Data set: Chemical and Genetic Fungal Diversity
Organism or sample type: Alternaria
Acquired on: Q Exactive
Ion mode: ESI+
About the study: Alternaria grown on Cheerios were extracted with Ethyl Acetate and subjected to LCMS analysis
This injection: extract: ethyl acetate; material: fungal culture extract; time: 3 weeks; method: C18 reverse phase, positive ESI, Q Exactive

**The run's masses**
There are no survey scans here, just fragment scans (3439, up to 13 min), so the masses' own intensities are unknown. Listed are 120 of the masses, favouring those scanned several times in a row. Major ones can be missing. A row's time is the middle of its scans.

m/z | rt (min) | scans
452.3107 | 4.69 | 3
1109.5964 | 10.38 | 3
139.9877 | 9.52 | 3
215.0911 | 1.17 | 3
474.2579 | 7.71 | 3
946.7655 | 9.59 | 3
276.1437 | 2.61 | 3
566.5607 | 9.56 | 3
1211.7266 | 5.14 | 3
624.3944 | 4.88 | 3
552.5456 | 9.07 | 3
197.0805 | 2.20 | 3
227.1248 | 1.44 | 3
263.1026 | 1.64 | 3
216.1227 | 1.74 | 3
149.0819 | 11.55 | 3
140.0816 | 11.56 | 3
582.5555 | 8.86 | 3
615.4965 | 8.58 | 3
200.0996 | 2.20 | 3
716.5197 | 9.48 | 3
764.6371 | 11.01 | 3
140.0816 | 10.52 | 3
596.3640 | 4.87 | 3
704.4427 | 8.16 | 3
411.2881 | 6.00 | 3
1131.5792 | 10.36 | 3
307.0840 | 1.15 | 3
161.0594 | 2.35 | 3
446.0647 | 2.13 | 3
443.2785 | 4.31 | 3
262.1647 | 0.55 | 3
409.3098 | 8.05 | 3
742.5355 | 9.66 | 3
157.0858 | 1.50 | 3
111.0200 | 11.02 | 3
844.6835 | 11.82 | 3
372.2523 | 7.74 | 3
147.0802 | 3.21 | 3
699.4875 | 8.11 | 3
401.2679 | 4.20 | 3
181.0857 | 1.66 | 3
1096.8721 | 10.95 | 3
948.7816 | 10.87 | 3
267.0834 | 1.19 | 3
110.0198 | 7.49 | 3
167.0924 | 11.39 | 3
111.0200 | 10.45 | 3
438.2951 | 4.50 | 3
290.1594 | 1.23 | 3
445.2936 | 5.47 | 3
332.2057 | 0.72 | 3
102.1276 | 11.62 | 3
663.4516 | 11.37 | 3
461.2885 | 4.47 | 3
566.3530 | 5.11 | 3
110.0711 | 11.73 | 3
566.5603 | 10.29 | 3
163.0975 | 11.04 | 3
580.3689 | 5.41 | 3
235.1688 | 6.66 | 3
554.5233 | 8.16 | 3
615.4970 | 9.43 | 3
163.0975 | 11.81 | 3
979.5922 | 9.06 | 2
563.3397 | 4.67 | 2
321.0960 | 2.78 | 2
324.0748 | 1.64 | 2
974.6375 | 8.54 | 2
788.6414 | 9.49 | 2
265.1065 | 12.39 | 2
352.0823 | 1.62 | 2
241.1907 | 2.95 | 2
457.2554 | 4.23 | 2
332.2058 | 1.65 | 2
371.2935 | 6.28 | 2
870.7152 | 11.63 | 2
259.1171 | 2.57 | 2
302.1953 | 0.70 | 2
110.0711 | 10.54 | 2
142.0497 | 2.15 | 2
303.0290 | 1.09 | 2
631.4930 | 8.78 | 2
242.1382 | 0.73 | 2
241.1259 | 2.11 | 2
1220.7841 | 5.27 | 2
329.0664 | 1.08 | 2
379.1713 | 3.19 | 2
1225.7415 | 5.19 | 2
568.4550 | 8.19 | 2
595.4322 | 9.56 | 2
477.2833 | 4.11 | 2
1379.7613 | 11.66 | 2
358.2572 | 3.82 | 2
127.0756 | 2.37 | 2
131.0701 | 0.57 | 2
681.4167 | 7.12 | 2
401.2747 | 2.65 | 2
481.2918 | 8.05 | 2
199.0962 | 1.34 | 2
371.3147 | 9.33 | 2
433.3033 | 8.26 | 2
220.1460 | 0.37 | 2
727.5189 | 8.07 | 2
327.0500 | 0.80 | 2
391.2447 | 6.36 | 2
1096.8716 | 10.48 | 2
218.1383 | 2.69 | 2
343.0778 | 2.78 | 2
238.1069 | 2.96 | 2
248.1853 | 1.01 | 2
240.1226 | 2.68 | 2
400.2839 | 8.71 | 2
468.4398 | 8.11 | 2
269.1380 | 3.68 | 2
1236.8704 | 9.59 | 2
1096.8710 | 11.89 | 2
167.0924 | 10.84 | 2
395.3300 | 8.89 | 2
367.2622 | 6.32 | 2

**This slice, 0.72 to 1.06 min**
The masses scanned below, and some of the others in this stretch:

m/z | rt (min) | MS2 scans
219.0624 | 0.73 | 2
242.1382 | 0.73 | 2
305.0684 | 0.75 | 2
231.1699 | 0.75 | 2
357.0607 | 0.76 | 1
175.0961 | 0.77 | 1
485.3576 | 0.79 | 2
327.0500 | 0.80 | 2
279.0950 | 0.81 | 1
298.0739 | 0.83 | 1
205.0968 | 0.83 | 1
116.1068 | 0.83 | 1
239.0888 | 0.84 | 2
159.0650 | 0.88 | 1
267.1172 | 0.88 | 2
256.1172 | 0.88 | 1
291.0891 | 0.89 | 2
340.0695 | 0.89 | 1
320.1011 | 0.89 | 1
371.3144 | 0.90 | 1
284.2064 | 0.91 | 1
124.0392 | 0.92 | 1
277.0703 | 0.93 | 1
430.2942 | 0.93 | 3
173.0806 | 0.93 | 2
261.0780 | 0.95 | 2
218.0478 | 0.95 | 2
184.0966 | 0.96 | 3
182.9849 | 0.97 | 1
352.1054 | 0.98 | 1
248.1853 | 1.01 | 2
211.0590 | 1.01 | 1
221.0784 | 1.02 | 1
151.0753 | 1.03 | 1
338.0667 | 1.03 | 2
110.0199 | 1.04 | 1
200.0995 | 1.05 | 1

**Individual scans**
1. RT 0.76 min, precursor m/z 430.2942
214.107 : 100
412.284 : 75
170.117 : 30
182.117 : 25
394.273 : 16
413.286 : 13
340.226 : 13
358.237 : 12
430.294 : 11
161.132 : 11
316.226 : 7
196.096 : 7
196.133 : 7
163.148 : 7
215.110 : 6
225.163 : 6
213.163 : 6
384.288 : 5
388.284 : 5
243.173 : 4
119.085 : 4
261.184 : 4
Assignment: Level 2: C26H39NO4 | [M+H]+ | CCC(C)c1c(O)c(C(=O)C2C3C(C)CC(C)CC3C=CC2C2(C)OC2C)c(O)n1C Regioisomers cannot be ruled out by MS2.
Annotated peaks: 430.294 C26H40NO4+ (precursor); 412.284 C26H38NO3+ (H2O lost); 394.273 C26H36NO2+ (2 H2O lost); 388.284 C24H38NO3+ (C2H2O lost); 384.288 C25H38NO2+ (CH2O2 lost); 358.237 C22H32NO3+ (C4H8O lost); 340.226 C22H30NO2+ (C4H10O2 lost); 316.226 C20H30NO2+ (C6H10O2 lost); 261.184 C17H25O2+ (C9H15NO2 lost); 243.173 C17H23O+ (C9H17NO3 lost); 225.163 C17H21+; 214.107 C10H16NO4+; 213.163 C16H21+; 196.133 C11H18NO2+; 196.096 C10H14NO3+; 182.117 C10H16NO2+; 170.117 C9H16NO2+; 163.148 C12H19+; 161.132 C12H17+; 119.085 C9H11+

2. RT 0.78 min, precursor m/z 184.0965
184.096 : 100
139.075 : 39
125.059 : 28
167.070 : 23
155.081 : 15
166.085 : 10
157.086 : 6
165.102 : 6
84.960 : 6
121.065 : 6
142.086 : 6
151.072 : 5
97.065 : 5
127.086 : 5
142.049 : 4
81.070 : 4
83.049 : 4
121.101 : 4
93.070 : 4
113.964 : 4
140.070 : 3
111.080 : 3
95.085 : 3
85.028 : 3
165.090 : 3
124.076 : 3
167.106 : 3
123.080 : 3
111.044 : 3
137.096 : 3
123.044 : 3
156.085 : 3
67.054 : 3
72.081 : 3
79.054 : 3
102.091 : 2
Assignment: The ion is C9H14NO3+. Confidence 0.99.
Annotated peaks: 184.096 C9H14NO3+ (precursor); 167.070 C9H11O3+ (NH3 lost); 166.085 C9H12NO2+ (H2O lost); 157.086 C8H13O3+ (HCN lost); 142.086 C7H12NO2+ (C2H2O lost); 142.049 C6H8NO3+ (C3H6 lost); 140.070 C7H10NO2+ (C2H4O lost); 139.075 C8H11O2+ (CH3NO lost); 125.059 C7H9O2+ (C2H5NO lost); 124.076 C7H10NO+ (C2H4O2 lost); 123.080 C8H11O+ (CH3NO2 lost); 123.044 C7H7O2+ (C2H7NO lost); 121.065 C8H9O+ (CH5NO2 lost); 111.080 C7H11O+ (C2H3NO2 lost); 111.044 C6H7O2+ (C3H7NO lost); 102.091 C5H12NO+ (C4H2O2 lost); 97.065 C6H9O+ (C3H5NO2 lost); 95.085 C7H11+ (C2H3NO3 lost); 93.070 C7H9+ (C2H5NO3 lost); 85.028 C4H5O2+ (C5H9NO lost); 83.049 C5H7O+ (C4H7NO2 lost); 81.070 C6H9+ (C3H5NO3 lost); 79.054 C6H7+ (C3H7NO3 lost); 72.081 C4H10N+ (C5H4O3 lost); 67.054 C5H7+ (C4H7NO3 lost)

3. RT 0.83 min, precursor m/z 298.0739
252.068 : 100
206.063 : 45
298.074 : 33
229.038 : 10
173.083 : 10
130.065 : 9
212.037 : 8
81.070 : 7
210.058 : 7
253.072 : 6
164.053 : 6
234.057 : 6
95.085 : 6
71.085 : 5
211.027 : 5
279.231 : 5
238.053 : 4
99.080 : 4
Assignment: Ion C13H16NO5S+, likely [M+H]+ of C13H15NO5S; structure open. Confidence 0.91.
Annotated peaks: 298.074 C13H16NO5S+ (precursor); 252.068 C12H14NO3S+ (CH2O2 lost); 238.053 C11H12NO3S+ (C2H4O2 lost); 234.057 C12H12NO2S+ (CH2O2 + H2O lost); 212.037 C9H10NO3S+ (C4H6O2 lost); 210.058 C10H12NO2S+ (C3H4O3 lost); 206.063 C11H12NOS+ (C2H4O4 lost); 164.053 C9H10NS+ (C4H6O5 lost); 130.065 C9H8N+ (C4H8O5S lost); 99.080 C6H11O+ (C7H5NO4S lost); 95.085 C7H11+; 81.070 C6H9+; 71.085 C5H11+

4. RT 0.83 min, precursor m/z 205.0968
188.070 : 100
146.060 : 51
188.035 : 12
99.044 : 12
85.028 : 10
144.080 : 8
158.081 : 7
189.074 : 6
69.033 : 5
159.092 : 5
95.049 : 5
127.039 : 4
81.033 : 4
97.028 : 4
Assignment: Level 3: C11H12N2O2 | [M+H]+ | Tryptophan or isomer | NC(Cc1c[nH]c2ccccc12)C(=O)O Ambiguous: O=C(O)CNCc1c[nH]c2ccccc12 fits too. Compound class: Organoheterocyclic compounds > Indoles and derivatives.
Annotated peaks: 188.070 C11H10NO2+ (NH3 lost); 159.092 C10H11N2+ (CH2O2 lost); 146.060 C9H8NO+ (C2H5NO lost); 144.080 C10H10N+ (CH3NO2 lost)

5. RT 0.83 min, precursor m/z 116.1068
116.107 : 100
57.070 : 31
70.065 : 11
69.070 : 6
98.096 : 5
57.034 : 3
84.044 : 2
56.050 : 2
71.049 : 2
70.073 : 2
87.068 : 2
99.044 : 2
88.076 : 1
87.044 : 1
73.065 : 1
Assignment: The ion is C6H14NO+. Confidence 1.00.
Annotated peaks: 116.107 C6H14NO+ (precursor); 98.096 C6H12N+ (H2O lost); 88.076 C4H10NO+ (C2H4 lost); 73.065 C4H9O+ (C2H5N lost); 71.049 C4H7O+ (C2H7N lost); 70.065 C4H8N+ (C2H6O lost); 69.070 C5H9+ (CH5NO lost); 57.070 C4H9+ (C2H5NO lost); 57.034 C3H5O+ (C3H9N lost); 56.050 C3H6N+ (C3H8O lost)

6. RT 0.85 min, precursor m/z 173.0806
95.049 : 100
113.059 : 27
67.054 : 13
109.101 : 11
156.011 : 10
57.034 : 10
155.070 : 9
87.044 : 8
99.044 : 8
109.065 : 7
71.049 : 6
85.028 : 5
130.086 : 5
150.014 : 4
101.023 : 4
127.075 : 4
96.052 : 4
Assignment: The ion is C8H13O4+. Confidence 1.00.
Annotated peaks: 155.070 C8H11O3+ (H2O lost); 127.075 C7H11O2+ (CH2O2 lost); 113.059 C6H9O2+ (C2H4O2 lost); 109.065 C7H9O+ (CH2O2 + H2O lost); 101.023 C4H5O3+ (C4H8O lost); 99.044 C5H7O2+ (C3H6O2 lost); 95.049 C6H7O+ (C2H6O3 lost); 87.044 C4H7O2+ (C4H6O2 lost); 85.028 C4H5O2+ (C4H8O2 lost); 71.049 C4H7O+ (C4H6O3 lost); 67.054 C5H7+ (C3H6O4 lost); 57.034 C3H5O+ (C5H8O3 lost)

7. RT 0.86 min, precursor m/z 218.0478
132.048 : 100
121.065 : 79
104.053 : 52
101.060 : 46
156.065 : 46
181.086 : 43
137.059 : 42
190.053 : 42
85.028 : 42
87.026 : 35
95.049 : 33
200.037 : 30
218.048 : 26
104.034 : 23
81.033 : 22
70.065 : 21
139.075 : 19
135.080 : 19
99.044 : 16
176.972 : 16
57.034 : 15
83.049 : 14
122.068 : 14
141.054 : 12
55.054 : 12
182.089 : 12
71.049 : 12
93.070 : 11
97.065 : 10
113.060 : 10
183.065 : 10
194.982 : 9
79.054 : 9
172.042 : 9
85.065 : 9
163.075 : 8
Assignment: Ion C8H12NO4S+, likely [M+H]+ of C8H11NO4S; structure open. Confidence 0.72.
Annotated peaks: 218.048 C8H12NO4S+ (precursor); 200.037 C8H10NO3S+ (H2O lost); 190.053 C7H12NO3S+ (CO lost); 172.042 C7H10NO2S+ (CH2O2 lost); 156.065 C7H10NO3+ (CH2OS lost); 141.054 C7H9O3+ (CH3NOS lost); 139.075 C8H11O2+ (HNO2S lost); 137.059 C8H9O2+ (H3NO2S lost); 132.048 C5H10NOS+ (C3H2O3 lost); 121.065 C8H9O+ (H3NO3S lost); 113.060 C6H9O2+ (C2H3NO2S lost); 104.053 C4H10NS+ (C4H2O4 lost); 104.034 C3H6NO3+ (C5H6OS lost); 101.060 C5H9O2+ (C3H3NO2S lost); 99.044 C5H7O2+ (C3H5NO2S lost); 97.065 C6H9O+ (C2H3NO3S lost); 95.049 C6H7O+ (C2H5NO3S lost); 93.070 C7H9+ (CH3NO4S lost); 87.026 C4H7S+ (C4H5NO4 lost); 85.065 C5H9O+ (C3H3NO3S lost); 85.028 C4H5O2+ (C4H7NO2S lost); 83.049 C5H7O+ (C3H5NO3S lost); 81.033 C5H5O+ (C3H7NO3S lost); 79.054 C6H7+ (C2H5NO4S lost); 71.049 C4H7O+ (C4H5NO3S lost); 70.065 C4H8N+ (C4H4O4S lost); 57.034 C3H5O+ (C5H7NO3S lost); 55.054 C4H7+ (C4H5NO4S lost)

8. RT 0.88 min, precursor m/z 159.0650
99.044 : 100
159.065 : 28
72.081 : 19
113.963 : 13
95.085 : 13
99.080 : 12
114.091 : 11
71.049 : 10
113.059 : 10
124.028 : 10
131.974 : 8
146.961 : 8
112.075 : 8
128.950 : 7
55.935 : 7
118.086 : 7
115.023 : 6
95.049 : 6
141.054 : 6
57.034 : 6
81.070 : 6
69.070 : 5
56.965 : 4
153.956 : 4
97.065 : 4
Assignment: Ion C7H11O4+, likely [M+H]+ of C7H10O4; structure open. Confidence 0.92.
Annotated peaks: 159.065 C7H11O4+ (precursor); 141.054 C7H9O3+ (H2O lost); 113.059 C6H9O2+ (CH2O2 lost); 99.044 C5H7O2+ (C2H4O2 lost); 97.065 C6H9O+ (CH2O3 lost); 95.049 C6H7O+ (CH2O2 + H2O lost); 81.070 C6H9+ (CH2O4 lost); 71.049 C4H7O+ (C3H4O3 lost); 69.070 C5H9+ (C2H2O4 lost); 57.034 C3H5O+ (C4H6O3 lost)
Ranked candidates for C7H10O4 [M+H]+: 4,6-dioxoheptanoic acid, CC(=O)CC(=O)CCC(=O)O 7%; 3,6-dioxoheptanoic acid, CC(=O)CCC(=O)CC(=O)O 7%; 3-methylidenehexanedioic acid, C=C(CCC(=O)O)CC(=O)O 4%; [(E)-3-acetyloxyprop-2-enyl] acetate, CC(=O)OC=CCOC(C)=O 3%; none of these 79%

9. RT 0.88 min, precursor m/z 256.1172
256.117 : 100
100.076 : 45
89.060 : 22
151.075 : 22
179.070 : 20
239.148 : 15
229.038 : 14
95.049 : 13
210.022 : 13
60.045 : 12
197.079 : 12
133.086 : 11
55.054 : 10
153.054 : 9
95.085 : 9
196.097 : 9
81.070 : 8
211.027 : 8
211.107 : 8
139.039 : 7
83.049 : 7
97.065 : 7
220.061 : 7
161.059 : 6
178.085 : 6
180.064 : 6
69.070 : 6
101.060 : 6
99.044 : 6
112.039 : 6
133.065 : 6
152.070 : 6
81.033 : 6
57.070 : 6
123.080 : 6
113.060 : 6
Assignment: The ion is C12H18NO5+. Confidence 0.98.
Annotated peaks: 256.117 C12H18NO5+ (precursor); 196.097 C10H14NO3+ (C2H4O2 lost); 179.070 C10H11O3+ (C2H7NO2 lost); 178.085 C10H12NO2+ (C2H6O3 lost); 161.059 C10H9O2+; 153.054 C8H9O3+ (C4H9NO2 lost); 152.070 C8H10NO2+ (C4H8O3 lost); 151.075 C9H11O2+ (C3H7NO3 lost); 139.039 C7H7O3+ (C5H11NO2 lost); 133.086 C6H13O3+ (C6H5NO2 lost); 133.065 C9H9O+ (C3H9NO4 lost); 123.080 C8H11O+ (C4H7NO4 lost); 113.060 C6H9O2+ (C6H9NO3 lost); 112.039 C5H6NO2+ (C7H12O3 lost); 101.060 C5H9O2+ (C7H9NO3 lost); 100.076 C5H10NO+ (C7H8O4 lost); 99.044 C5H7O2+ (C7H11NO3 lost); 97.065 C6H9O+ (C6H9NO4 lost); 95.085 C7H11+ (C5H7NO5 lost); 95.049 C6H7O+ (C6H11NO4 lost); 89.060 C4H9O2+ (C8H9NO3 lost); 83.049 C5H7O+ (C7H11NO4 lost); 81.070 C6H9+ (C6H9NO5 lost); 81.033 C5H5O+ (C7H13NO4 lost); 69.070 C5H9+ (C7H9NO5 lost); 60.045 C2H6NO+ (C10H12O4 lost); 57.070 C4H9+ (C8H9NO5 lost); 55.054 C4H7+

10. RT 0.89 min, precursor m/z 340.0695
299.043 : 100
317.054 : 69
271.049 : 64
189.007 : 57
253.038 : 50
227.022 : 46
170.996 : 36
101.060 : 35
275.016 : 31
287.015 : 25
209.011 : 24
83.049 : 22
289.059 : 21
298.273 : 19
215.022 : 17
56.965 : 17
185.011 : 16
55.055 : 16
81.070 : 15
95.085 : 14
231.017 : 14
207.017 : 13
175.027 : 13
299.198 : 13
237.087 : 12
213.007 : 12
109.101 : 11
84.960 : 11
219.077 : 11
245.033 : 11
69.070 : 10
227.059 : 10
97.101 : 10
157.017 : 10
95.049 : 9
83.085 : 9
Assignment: Reads as metal adduct ion. Confidence 0.59.

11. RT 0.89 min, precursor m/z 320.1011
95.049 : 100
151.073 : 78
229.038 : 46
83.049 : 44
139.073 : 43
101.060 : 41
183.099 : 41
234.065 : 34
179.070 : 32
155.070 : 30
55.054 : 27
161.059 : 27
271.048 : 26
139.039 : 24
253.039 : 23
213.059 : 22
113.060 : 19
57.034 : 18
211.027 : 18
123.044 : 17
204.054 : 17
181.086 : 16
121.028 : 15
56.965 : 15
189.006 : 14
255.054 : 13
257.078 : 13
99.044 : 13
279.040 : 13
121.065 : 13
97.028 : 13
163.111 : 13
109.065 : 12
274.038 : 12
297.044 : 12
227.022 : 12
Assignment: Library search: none. No formula scored well. Precursor loses C3H9NO2 to 229.038. Low-mass fragments fit 155.070 C8H11O3+, 139.039 C7H7O3+, 123.044 C7H7O2+, 121.065 C8H9O+, 113.060 C6H9O2+, 109.065 C7H9O+, 101.060 C5H9O2+, 99.044 C5H7O2+, 97.028 C5H5O2+, 95.049 C6H7O+, 83.049 C5H7O+, 57.034 C3H5O+, 55.054 C4H7+.

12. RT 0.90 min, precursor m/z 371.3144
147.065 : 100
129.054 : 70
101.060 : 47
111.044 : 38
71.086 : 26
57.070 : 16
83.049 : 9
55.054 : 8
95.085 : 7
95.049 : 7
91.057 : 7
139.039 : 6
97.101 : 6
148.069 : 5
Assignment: C22H42O4, [M+H]+: Di(2-ethylhexyl) adipate or an isomer (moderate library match). CCCCC(CC)COC(=O)CCCCC(=O)OCC(CC)CCCC. Belongs to Fatty Acyls.
Annotated peaks: 147.065 C6H11O4+; 129.054 C6H9O3+; 111.044 C6H7O2+; 101.060 C5H9O2+; 71.086 C5H11+; 57.070 C4H9+; 55.054 C4H7+

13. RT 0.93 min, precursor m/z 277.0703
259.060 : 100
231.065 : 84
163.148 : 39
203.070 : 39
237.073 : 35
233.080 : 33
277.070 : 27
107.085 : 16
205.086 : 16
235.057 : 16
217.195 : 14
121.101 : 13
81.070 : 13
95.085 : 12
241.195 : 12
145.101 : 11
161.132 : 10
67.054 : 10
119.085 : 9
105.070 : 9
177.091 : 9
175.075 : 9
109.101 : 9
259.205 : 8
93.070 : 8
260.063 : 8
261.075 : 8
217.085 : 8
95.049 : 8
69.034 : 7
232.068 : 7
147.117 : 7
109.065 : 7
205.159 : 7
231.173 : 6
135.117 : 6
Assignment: Ion C14H13O6+, likely [M+H]+ of C14H12O6; structure open. Confidence 0.93.
Annotated peaks: 277.070 C14H13O6+ (precursor); 259.060 C14H11O5+ (H2O lost); 233.080 C13H13O4+ (CO2 lost); 231.065 C13H11O4+ (CH2O2 lost); 205.086 C12H13O3+ (C2O3 lost); 203.070 C12H11O3+ (C2H2O3 lost); 177.091 C11H13O2+ (C3O4 lost); 175.075 C11H11O2+ (C3H2O4 lost); 145.101 C11H13+ (C3O6 lost); 109.065 C7H9O+ (C7H4O5 lost); 105.070 C8H9+ (C6H4O6 lost); 95.049 C6H7O+ (C8H6O5 lost); 93.070 C7H9+ (C7H4O6 lost); 81.070 C6H9+ (C8H4O6 lost); 69.034 C4H5O+; 67.054 C5H7+

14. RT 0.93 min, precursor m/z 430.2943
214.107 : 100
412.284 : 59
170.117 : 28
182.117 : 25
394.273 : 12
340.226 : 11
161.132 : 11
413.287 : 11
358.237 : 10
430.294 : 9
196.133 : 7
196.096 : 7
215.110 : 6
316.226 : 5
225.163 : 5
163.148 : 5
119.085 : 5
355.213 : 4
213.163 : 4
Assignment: C26H39NO4, [M+H]+, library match (level 2). SMILES CCC(C)c1c(O)c(C(=O)C2C3C(C)CC(C)CC3C=CC2C2(C)OC2C)c(O)n1C Isomers are not excluded.
Annotated peaks: 430.294 C26H40NO4+ (precursor); 412.284 C26H38NO3+ (H2O lost); 394.273 C26H36NO2+ (2 H2O lost); 358.237 C22H32NO3+ (C4H8O lost); 340.226 C22H30NO2+ (C4H10O2 lost); 316.226 C20H30NO2+ (C6H10O2 lost); 225.163 C17H21+; 214.107 C10H16NO4+; 213.163 C16H21+; 196.133 C11H18NO2+; 196.096 C10H14NO3+; 182.117 C10H16NO2+; 170.117 C9H16NO2+; 163.148 C12H19+; 161.132 C12H17+; 119.085 C9H11+

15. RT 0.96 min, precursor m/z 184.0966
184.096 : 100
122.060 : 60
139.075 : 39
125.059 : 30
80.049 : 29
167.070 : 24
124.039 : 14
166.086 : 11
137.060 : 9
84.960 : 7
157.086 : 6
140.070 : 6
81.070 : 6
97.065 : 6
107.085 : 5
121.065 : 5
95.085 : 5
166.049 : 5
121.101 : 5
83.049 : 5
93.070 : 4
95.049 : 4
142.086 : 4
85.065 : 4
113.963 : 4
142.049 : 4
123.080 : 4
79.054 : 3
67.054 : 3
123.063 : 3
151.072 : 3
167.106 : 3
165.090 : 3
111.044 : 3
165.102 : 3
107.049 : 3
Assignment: The ion is C9H14NO3+. Confidence 0.99.
Annotated peaks: 184.096 C9H14NO3+ (precursor); 167.070 C9H11O3+ (NH3 lost); 166.086 C9H12NO2+ (H2O lost); 157.086 C8H13O3+ (HCN lost); 142.086 C7H12NO2+ (C2H2O lost); 142.049 C6H8NO3+ (C3H6 lost); 140.070 C7H10NO2+ (C2H4O lost); 139.075 C8H11O2+ (CH3NO lost); 137.060 C8H9O2+ (CH5NO lost); 125.059 C7H9O2+ (C2H5NO lost); 124.039 C6H6NO2+ (C3H8O lost); 123.080 C8H11O+ (CH3NO2 lost); 122.060 C7H8NO+ (C2H6O2 lost); 121.065 C8H9O+ (CH5NO2 lost); 111.044 C6H7O2+ (C3H7NO lost); 107.085 C8H11+ (CH3NO3 lost); 107.049 C7H7O+ (C2H7NO2 lost); 97.065 C6H9O+ (C3H5NO2 lost); 95.085 C7H11+ (C2H3NO3 lost); 95.049 C6H7O+ (C3H7NO2 lost); 93.070 C7H9+ (C2H5NO3 lost); 85.065 C5H9O+ (C4H5NO2 lost); 83.049 C5H7O+ (C4H7NO2 lost); 81.070 C6H9+ (C3H5NO3 lost); 80.049 C5H6N+ (C4H8O3 lost); 79.054 C6H7+ (C3H7NO3 lost); 67.054 C5H7+ (C4H7NO3 lost)

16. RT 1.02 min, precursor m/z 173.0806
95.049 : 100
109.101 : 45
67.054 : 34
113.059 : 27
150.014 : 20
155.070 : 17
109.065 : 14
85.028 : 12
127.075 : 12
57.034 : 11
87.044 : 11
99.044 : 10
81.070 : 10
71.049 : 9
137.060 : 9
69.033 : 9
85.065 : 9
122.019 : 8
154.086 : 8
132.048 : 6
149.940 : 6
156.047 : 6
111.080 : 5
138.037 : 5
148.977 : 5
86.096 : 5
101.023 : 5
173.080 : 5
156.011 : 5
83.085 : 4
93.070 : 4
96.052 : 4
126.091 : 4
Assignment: The ion is C8H13O4+. Confidence 1.00.
Annotated peaks: 173.080 C8H13O4+ (precursor); 155.070 C8H11O3+ (H2O lost); 137.060 C8H9O2+ (2 H2O lost); 127.075 C7H11O2+ (CH2O2 lost); 113.059 C6H9O2+ (C2H4O2 lost); 111.080 C7H11O+ (CH2O3 lost); 109.065 C7H9O+ (CH2O2 + H2O lost); 101.023 C4H5O3+ (C4H8O lost); 99.044 C5H7O2+ (C3H6O2 lost); 95.049 C6H7O+ (C2H6O3 lost); 93.070 C7H9+ (CH4O4 lost); 87.044 C4H7O2+ (C4H6O2 lost); 85.065 C5H9O+ (C3H4O3 lost); 85.028 C4H5O2+ (C4H8O2 lost); 83.085 C6H11+ (C2H2O4 lost); 81.070 C6H9+ (C2H4O4 lost); 71.049 C4H7O+ (C4H6O3 lost); 69.033 C4H5O+ (C4H8O3 lost); 67.054 C5H7+ (C3H6O4 lost); 57.034 C3H5O+ (C5H8O3 lost)

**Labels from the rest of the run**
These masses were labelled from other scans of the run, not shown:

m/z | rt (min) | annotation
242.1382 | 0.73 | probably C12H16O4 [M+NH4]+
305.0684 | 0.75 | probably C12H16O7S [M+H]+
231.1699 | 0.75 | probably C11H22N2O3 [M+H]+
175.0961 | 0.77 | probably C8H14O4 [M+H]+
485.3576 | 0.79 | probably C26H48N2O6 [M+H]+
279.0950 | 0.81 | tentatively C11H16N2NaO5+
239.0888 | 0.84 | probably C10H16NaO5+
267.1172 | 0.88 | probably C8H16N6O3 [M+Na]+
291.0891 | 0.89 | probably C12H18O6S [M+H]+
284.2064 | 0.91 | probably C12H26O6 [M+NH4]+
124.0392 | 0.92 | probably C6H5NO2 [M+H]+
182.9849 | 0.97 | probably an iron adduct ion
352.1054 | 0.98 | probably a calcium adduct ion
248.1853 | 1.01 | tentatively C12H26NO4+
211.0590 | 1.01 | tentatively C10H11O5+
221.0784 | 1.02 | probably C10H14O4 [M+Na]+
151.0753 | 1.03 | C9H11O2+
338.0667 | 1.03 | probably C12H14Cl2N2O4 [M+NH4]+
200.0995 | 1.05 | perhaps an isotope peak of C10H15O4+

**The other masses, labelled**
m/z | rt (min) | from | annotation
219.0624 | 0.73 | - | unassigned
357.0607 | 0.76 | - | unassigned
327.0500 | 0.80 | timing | probably [M+Na]+ of the molecule that gives 305.0684 (C12H16O7S)
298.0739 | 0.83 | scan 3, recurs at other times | probably C13H15NO5S [M+H]+ (perhaps background, or a peak's tail)
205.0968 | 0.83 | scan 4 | tentatively Tryptophan or an isomer, C11H12N2O2 [M+H]+
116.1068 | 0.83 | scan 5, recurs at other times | C6H14NO+ (perhaps background, or a peak's tail)
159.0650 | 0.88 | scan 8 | probably C7H10O4 [M+H]+
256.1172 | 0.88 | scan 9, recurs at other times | C12H18NO5+ (perhaps background, or a peak's tail)
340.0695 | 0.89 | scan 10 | probably a metal adduct ion
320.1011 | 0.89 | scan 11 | unassigned
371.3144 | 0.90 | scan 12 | tentatively Di(2-ethylhexyl) adipate or an isomer, C22H42O4 [M+H]+, usually a lab contaminant
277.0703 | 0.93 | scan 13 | probably C14H12O6 [M+H]+
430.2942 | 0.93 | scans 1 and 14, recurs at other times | putatively CCC(C)c1c(O)c(C(=O)C2C3C(C)CC(C)CC3C=CC2C2(C)OC2C)c(O)n1C, C26H39NO4 [M+H]+ (perhaps background, or a peak's tail)
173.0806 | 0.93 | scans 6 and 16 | C8H13O4+
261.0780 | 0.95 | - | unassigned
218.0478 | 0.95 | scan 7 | probably C8H11NO4S [M+H]+
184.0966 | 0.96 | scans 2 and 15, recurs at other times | C9H14NO3+ (perhaps background, or a peak's tail)
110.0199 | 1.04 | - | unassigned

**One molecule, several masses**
- At 0.75 min, 2 masses probably come from one molecule, C12H16O7S: 305.0684 [M+H]+ and 327.0500 [M+Na]+.